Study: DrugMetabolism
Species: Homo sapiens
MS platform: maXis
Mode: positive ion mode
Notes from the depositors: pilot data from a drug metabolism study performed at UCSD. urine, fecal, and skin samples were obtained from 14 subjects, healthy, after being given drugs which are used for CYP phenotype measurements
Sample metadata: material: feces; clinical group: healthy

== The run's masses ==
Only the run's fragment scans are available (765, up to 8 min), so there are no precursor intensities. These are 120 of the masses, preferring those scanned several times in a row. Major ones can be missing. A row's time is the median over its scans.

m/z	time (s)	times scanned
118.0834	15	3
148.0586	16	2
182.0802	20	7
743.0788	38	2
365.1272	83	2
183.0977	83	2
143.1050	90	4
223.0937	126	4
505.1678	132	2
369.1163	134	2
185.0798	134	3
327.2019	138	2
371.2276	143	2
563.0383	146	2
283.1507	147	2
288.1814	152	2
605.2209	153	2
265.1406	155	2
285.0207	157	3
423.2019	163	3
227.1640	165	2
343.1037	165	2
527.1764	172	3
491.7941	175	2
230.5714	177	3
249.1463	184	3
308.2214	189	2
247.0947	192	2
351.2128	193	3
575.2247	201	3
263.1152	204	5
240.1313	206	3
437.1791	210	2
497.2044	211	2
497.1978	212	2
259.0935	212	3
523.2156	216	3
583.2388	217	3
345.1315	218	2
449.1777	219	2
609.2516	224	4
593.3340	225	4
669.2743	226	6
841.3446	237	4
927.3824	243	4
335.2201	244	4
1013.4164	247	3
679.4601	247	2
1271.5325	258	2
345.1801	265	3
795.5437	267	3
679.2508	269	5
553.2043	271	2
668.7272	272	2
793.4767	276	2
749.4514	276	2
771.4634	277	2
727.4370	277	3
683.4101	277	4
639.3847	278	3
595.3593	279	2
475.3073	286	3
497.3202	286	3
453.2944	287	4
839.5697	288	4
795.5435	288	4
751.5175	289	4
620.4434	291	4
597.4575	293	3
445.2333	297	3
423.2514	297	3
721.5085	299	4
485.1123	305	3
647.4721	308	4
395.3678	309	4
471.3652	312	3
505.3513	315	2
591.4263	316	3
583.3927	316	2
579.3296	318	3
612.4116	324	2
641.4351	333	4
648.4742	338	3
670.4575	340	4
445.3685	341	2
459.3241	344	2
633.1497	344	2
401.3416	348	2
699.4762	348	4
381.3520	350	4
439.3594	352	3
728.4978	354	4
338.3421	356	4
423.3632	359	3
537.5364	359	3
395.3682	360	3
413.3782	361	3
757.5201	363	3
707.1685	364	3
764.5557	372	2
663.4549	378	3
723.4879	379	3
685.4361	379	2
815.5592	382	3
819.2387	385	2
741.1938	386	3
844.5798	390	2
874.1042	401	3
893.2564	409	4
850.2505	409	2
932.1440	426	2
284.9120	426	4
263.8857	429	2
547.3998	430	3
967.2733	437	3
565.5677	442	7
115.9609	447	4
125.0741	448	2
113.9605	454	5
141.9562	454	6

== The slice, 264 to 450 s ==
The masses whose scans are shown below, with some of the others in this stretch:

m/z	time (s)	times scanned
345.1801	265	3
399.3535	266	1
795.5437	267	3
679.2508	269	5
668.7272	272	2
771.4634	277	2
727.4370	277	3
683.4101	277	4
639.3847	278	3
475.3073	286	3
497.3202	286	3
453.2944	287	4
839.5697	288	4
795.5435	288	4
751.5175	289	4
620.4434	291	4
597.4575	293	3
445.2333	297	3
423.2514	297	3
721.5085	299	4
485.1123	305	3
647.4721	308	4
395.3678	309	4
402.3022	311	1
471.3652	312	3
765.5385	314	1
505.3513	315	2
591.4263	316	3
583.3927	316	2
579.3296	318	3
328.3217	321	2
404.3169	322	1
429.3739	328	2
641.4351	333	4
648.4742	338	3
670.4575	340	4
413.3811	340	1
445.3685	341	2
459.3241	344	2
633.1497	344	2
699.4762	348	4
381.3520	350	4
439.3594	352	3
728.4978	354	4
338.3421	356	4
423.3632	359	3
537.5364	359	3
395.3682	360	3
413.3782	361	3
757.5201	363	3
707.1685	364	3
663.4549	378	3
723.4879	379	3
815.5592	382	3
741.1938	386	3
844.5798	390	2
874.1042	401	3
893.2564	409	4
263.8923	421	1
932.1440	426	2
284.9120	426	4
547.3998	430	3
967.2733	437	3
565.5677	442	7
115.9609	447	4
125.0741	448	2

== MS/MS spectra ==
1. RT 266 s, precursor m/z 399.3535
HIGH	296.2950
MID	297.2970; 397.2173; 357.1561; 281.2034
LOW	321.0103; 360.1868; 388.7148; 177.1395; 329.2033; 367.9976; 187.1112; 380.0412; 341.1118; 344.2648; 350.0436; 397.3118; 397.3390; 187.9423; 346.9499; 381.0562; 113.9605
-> Likely pendecamaine, CCCCCCCCCCCCCCCC(=O)NCCC[N+](C)(C)CC(=O)[O-] or a close isomer (C23H46N2O3, [M+H]+). This scan alone may not settle the call.
Annotated peaks:
m/z 177.1395 C11H17N2+
m/z 187.1112 C13H15O+
m/z 296.2950 C19H38NO+

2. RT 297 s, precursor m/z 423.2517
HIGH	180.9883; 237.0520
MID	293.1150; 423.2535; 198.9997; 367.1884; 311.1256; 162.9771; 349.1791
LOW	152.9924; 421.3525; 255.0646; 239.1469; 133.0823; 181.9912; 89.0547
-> [M+H]+ of C20H39O7P, probably dibutyl 2-dibutoxyphosphorylbutanedioate, CCCCOC(=O)CC(C(=O)OCCCC)P(=O)(OCCCC)OCCCC.
Candidates for C20H39O7P [M+H]+, with the chance of each:
dibutyl 2-dibutoxyphosphorylbutanedioate, CCCCOC(=O)CC(C(=O)OCCCC)P(=O)(OCCCC)OCCCC, p=0.76
not listed, p=0.24
Annotated peaks:
m/z 152.9924 C3H6O5P+
m/z 162.9771 C4H4O5P+
m/z 180.9883 C4H6O6P+
m/z 237.0520 C8H14O6P+
m/z 293.1150 C12H22O6P+
m/z 311.1256 C12H24O7P+
m/z 349.1791 C16H30O6P+ (C4H10O lost)
m/z 367.1884 C16H32O7P+ (C4H8 lost)
m/z 423.2535 C20H40O7P+ (precursor)

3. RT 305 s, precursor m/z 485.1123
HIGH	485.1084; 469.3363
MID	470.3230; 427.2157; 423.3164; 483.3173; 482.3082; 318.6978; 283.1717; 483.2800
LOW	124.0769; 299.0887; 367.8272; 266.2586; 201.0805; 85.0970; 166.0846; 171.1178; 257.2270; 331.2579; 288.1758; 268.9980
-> Ion formula probably C23H21F3N2NaO3S+. This ion alone may not settle the call. Much of the strong signal is not assigned to this ion.

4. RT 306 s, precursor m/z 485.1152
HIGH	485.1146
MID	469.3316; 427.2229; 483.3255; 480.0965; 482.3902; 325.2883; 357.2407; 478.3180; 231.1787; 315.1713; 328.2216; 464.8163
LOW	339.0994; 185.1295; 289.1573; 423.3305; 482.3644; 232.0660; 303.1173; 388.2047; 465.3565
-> Ion formula probably C23H21F3N2NaO3S+. This ion alone may not settle the call.

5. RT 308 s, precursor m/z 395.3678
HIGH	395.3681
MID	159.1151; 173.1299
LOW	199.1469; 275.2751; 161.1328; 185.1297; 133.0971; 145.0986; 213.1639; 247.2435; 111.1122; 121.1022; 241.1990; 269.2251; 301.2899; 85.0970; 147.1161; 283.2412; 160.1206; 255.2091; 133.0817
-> Ion formula probably C29H47+.
Annotated peaks:
m/z 121.1022 C9H13+
m/z 147.1161 C11H15+
m/z 159.1151 C12H15+
m/z 161.1328 C12H17+
m/z 173.1299 C13H17+
m/z 185.1297 C14H17+
m/z 199.1469 C15H19+
m/z 213.1639 C16H21+
m/z 247.2435 C18H31+
m/z 255.2091 C19H27+
m/z 269.2251 C20H29+
m/z 283.2412 C21H31+
m/z 301.2899 C22H37+ (C7H10 lost)
m/z 395.3681 C29H47+ (precursor)

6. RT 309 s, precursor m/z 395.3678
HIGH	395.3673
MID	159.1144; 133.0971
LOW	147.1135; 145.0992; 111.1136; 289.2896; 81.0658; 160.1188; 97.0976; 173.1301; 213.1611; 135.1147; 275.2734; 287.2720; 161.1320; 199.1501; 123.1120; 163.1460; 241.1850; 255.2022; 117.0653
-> Ion formula probably C29H47+.

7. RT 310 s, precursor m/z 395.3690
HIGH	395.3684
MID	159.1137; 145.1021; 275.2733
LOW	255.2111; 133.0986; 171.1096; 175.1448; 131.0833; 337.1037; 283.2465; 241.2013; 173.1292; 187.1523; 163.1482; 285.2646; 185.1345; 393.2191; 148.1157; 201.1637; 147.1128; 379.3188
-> Ion formula probably C29H47+. This scan alone may not settle the call.

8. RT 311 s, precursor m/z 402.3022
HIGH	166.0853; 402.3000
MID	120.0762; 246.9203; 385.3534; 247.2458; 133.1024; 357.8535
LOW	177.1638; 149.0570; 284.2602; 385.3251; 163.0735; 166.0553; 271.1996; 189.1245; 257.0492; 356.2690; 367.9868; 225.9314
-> Likely the lipid FA 16:1 amide of phenylalanine (C25H39NO3, [M+H]+).
Annotated peaks:
m/z 163.0735 C10H11O2+
m/z 166.0853 C9H12NO2+
m/z 177.1638 C13H21+
m/z 189.1245 C13H17O+
m/z 284.2602 C17H34NO2+
m/z 402.3000 C25H40NO3+ (precursor)

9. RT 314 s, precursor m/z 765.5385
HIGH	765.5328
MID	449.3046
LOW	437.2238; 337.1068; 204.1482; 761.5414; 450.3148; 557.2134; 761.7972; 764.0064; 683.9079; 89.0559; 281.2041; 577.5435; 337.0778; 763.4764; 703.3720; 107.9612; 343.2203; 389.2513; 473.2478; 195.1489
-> Ion formula probably C38H78NaO13+. This ion alone may not settle the call.

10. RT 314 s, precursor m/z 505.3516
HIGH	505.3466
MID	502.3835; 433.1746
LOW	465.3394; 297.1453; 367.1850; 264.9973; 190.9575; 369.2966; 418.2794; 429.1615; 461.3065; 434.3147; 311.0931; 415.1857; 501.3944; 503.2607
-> Ion formula probably C28H50NaO6+. This ion alone may not settle the call.

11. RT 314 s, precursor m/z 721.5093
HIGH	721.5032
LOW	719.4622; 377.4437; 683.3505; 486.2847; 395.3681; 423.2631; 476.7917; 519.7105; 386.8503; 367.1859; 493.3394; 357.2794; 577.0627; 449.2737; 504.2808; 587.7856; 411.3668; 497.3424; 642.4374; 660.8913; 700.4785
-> Composition C36H74NaO12+; not identified further. This ion alone may not settle the call.

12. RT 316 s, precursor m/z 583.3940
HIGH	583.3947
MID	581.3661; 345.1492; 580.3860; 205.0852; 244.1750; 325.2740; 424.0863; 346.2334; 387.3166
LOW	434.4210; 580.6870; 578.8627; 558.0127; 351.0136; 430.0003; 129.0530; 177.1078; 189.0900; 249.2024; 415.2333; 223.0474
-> Ion formula probably C34H56NaO6+. This ion alone may not settle the call.

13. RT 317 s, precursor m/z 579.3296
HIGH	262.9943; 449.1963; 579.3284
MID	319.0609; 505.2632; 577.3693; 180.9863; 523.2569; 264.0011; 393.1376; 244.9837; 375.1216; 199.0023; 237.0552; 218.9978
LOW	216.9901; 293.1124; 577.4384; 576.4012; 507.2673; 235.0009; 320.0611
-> C28H52O10P+; most likely C28H51O10P as [M+H]+. No structure assigned. This ion alone may not settle the call.
Annotated peaks:
m/z 216.9901 C7H6O6P+
m/z 237.0552 C15H9O3+
m/z 244.9837 C8H6O7P+
m/z 293.1124 C12H22O6P+
m/z 449.1963 C20H34O9P+
m/z 579.3284 C28H52O10P+ (precursor)

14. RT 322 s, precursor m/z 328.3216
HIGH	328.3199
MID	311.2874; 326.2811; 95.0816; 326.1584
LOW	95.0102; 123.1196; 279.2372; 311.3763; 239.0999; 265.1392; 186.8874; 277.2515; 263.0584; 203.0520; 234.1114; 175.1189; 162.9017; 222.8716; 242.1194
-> Ion formula probably C20H42NO2+. This scan alone may not settle the call.

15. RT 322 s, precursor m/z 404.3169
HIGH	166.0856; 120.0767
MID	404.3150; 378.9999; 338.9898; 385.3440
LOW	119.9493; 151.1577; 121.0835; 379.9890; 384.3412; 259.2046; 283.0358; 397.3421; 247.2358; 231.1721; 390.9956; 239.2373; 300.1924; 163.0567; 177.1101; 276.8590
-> [M+H]+ of C25H41NO3; a weak lead is Phe-C16:0, CCCCCCCCCCCCCCCC(=O)NC(Cc1ccccc1)C(=O)O or something close to it.
Annotated peaks:
m/z 166.0856 C9H12NO2+
m/z 231.1721 C16H23O+
m/z 239.2373 C16H31O+
m/z 259.2046 C18H27O+
m/z 404.3150 C25H42NO3+ (precursor)

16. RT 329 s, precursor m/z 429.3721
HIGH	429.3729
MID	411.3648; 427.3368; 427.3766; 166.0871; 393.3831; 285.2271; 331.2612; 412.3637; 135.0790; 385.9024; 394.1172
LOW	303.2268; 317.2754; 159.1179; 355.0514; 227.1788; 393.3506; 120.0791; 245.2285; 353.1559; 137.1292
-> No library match. Formula: undetermined. Losses from the precursor: 2 H2O to 393.3506.

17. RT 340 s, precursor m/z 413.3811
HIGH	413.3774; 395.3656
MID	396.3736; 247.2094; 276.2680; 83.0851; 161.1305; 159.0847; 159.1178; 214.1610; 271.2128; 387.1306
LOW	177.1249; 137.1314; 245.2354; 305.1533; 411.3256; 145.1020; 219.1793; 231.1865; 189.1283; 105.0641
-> Composition C29H49O+; not identified further. This scan alone may not settle the call.
Candidates for C29H48O [M+H]+, with the chance of each:
CCC(C=CC(C)C1CCC2C3CC=C4CC(O)CCC(C4)C3CCC12C)C(C)C, p=0.08
CC(C=CC(C)C(C)C)CC1CCC2C3CC=C4CC(O)CCC4(C)C3CCC12C, p=0.06
CC(C)C(C)C1CC1C(C)C1CCC2C3CC=C4CC(O)CCC4(C)C3CCC12C, p=0.05
not listed, p=0.81
Annotated peaks:
m/z 83.0851 C6H11+
m/z 137.1314 C10H17+
m/z 145.1020 C11H13+
m/z 159.1178 C12H15+
m/z 161.1305 C12H17+
m/z 177.1249 C12H17O+
m/z 189.1283 C13H17O+
m/z 395.3656 C29H47+ (H2O lost)
m/z 413.3774 C29H49O+ (precursor)

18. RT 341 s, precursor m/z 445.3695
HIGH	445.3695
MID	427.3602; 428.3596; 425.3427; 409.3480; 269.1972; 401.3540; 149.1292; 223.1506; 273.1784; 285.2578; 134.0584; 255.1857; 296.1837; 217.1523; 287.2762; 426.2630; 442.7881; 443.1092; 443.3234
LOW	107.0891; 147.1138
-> Composition C29H49O3+; not identified further. This scan alone may not settle the call.

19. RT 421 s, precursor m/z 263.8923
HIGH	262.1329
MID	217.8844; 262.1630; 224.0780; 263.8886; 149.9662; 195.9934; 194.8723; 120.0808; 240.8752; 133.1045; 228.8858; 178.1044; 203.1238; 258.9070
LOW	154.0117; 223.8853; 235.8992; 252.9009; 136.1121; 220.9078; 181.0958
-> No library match. Formula: undetermined. Losses from the precursor: CH2O2 to 217.8844.

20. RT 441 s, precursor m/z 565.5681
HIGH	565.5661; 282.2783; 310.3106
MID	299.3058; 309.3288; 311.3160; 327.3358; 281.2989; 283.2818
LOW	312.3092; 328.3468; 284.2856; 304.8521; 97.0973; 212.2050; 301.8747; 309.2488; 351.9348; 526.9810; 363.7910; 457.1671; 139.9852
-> Likely N-[2-(hexadecanoylamino)ethyl]octadecanamide, CCCCCCCCCCCCCCCCCC(=O)NCCNC(=O)CCCCCCCCCCCCCCC or a close isomer (C36H72N2O2, [M+H]+).
Annotated peaks:
m/z 282.2783 C18H36NO+
m/z 299.3058 C18H39N2O+
m/z 310.3106 C20H40NO+
m/z 327.3358 C20H43N2O+
m/z 565.5661 C36H73N2O2+ (precursor)

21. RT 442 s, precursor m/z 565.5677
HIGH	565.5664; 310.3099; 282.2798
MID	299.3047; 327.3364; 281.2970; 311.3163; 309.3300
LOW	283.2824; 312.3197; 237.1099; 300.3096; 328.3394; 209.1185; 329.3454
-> Likely N-[2-(hexadecanoylamino)ethyl]octadecanamide, CCCCCCCCCCCCCCCCCC(=O)NCCNC(=O)CCCCCCCCCCCCCCC or a close isomer (C36H72N2O2, [M+H]+).
Annotated peaks:
m/z 282.2798 C18H36NO+
m/z 299.3047 C18H39N2O+
m/z 310.3099 C20H40NO+
m/z 327.3364 C20H43N2O+
m/z 565.5664 C36H73N2O2+ (precursor)

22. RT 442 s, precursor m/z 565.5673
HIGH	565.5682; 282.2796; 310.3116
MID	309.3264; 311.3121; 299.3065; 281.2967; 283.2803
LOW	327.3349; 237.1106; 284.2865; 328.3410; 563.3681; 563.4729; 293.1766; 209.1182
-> Likely N-[2-(hexadecanoylamino)ethyl]octadecanamide, CCCCCCCCCCCCCCCCCC(=O)NCCNC(=O)CCCCCCCCCCCCCCC or a close isomer (C36H72N2O2, [M+H]+).
Annotated peaks:
m/z 281.2967 C18H37N2+
m/z 282.2796 C18H36NO+
m/z 299.3065 C18H39N2O+
m/z 309.3264 C20H41N2+
m/z 310.3116 C20H40NO+
m/z 327.3349 C20H43N2O+
m/z 565.5682 C36H73N2O2+ (precursor)

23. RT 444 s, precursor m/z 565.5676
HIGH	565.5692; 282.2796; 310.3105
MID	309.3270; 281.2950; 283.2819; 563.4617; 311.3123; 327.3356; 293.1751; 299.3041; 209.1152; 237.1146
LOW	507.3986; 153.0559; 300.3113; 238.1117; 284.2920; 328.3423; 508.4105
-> Likely N-[2-(hexadecanoylamino)ethyl]octadecanamide, CCCCCCCCCCCCCCCCCC(=O)NCCNC(=O)CCCCCCCCCCCCCCC or a close isomer (C36H72N2O2, [M+H]+).
Annotated peaks:
m/z 281.2950 C18H37N2+
m/z 282.2796 C18H36NO+
m/z 284.2920 C18H38NO+
m/z 299.3041 C18H39N2O+
m/z 309.3270 C20H41N2+
m/z 310.3105 C20H40NO+
m/z 327.3356 C20H43N2O+
m/z 565.5692 C36H73N2O2+ (precursor)

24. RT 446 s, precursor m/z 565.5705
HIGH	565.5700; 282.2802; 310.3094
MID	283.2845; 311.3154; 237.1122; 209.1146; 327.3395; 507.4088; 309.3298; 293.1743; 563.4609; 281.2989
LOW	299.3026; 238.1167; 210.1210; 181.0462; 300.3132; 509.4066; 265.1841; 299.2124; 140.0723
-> [M+H]+ of C36H72N2O2; a weak lead is N-[2-(hexadecanoylamino)ethyl]octadecanamide, CCCCCCCCCCCCCCCCCC(=O)NCCNC(=O)CCCCCCCCCCCCCCC or something close to it. This scan alone may not settle the call.
Annotated peaks:
m/z 282.2802 C18H36NO+
m/z 299.3026 C18H39N2O+
m/z 310.3094 C20H40NO+
m/z 565.5700 C36H73N2O2+ (precursor)

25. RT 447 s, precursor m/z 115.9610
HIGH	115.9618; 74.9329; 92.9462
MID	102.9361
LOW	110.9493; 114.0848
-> Reads as inorganic or metal-containing ion.

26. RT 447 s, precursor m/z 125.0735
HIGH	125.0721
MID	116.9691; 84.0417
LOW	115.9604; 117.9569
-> Reads as inorganic or metal-containing ion. This scan alone may not settle the call.

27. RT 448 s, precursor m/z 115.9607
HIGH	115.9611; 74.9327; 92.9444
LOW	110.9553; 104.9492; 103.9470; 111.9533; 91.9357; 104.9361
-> Reads as inorganic or metal-containing ion.

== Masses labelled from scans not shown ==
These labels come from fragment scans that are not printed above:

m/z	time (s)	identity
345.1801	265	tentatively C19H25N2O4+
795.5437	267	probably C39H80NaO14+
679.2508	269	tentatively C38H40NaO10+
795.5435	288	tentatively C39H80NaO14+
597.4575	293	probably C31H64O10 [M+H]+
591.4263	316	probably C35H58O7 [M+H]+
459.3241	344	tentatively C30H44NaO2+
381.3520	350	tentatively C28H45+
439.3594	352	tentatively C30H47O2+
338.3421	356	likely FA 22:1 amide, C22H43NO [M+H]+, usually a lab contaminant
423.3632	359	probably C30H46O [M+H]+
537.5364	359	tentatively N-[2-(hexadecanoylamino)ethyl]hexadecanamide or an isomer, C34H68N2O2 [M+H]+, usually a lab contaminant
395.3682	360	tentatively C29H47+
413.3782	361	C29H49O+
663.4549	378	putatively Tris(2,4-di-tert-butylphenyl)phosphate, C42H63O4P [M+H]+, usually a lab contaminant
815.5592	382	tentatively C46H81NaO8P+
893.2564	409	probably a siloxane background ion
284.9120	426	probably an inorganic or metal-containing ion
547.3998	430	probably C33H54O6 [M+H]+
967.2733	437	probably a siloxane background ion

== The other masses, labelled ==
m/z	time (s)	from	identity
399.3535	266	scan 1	likely pendecamaine or an isomer, C23H46N2O3 [M+H]+, usually a lab contaminant
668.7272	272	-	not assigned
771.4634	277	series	likely a PEG-type polymer or detergent, one of a series 44.026 Da apart in neutral mass
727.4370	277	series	likely a PEG-type polymer or detergent, one of a series 44.026 Da apart in neutral mass
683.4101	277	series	likely a PEG-type polymer or detergent, one of a series 44.026 Da apart in neutral mass
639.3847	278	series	likely a PEG-type polymer or detergent, one of a series 44.026 Da apart in neutral mass
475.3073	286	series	likely a PEG-type polymer or detergent, one of a series 44.026 Da apart in neutral mass
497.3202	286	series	likely a PEG-type polymer or detergent, one of a series 44.026 Da apart in neutral mass
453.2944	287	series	likely a PEG-type polymer or detergent, one of a series 44.026 Da apart in neutral mass
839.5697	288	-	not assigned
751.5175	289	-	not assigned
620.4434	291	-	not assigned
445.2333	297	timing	probably [M+Na]+ of the molecule that gives 423.2514 (likely dibutyl 2-dibutoxyphosphorylbutanedioate), usually a lab contaminant
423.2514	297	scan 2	likely dibutyl 2-dibutoxyphosphorylbutanedioate, C20H39O7P [M+H]+, usually a lab contaminant
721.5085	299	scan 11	probably C36H74NaO12+
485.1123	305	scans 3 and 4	tentatively C23H21F3N2NaO3S+ (the spectrum may be mixed)
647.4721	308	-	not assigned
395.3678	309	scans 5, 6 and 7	tentatively C29H47+
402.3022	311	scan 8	likely FA 16:1 amide of phenylalanine, C25H39NO3 [M+H]+
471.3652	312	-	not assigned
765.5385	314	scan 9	tentatively C38H78NaO13+
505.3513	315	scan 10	tentatively C28H50NaO6+
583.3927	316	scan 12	tentatively C34H56NaO6+
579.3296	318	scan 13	probably C28H51O10P [M+H]+
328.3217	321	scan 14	tentatively C20H42NO2+
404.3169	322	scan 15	tentatively Phe-C16:0 or an isomer, C25H41NO3 [M+H]+
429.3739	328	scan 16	not assigned
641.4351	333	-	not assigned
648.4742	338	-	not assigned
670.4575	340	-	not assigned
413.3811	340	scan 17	probably C29H49O+
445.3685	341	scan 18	probably C29H49O3+
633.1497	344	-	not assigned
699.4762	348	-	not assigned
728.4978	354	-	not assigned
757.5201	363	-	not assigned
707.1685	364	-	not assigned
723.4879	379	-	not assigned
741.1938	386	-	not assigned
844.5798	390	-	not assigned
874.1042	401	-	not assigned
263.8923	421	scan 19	not assigned
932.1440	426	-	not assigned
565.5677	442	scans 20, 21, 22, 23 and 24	likely N-[2-(hexadecanoylamino)ethyl]octadecanamide or an isomer, C36H72N2O2 [M+H]+, usually a lab contaminant
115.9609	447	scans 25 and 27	probably an inorganic or metal-containing ion
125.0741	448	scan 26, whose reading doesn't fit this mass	not assigned

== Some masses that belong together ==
- At 297 s, 2 masses probably come from one molecule, likely dibutyl 2-dibutoxyphosphorylbutanedioate (C20H39O7P), usually a lab contaminant: 423.2514 [M+H]+ and 445.2333 [M+Na]+.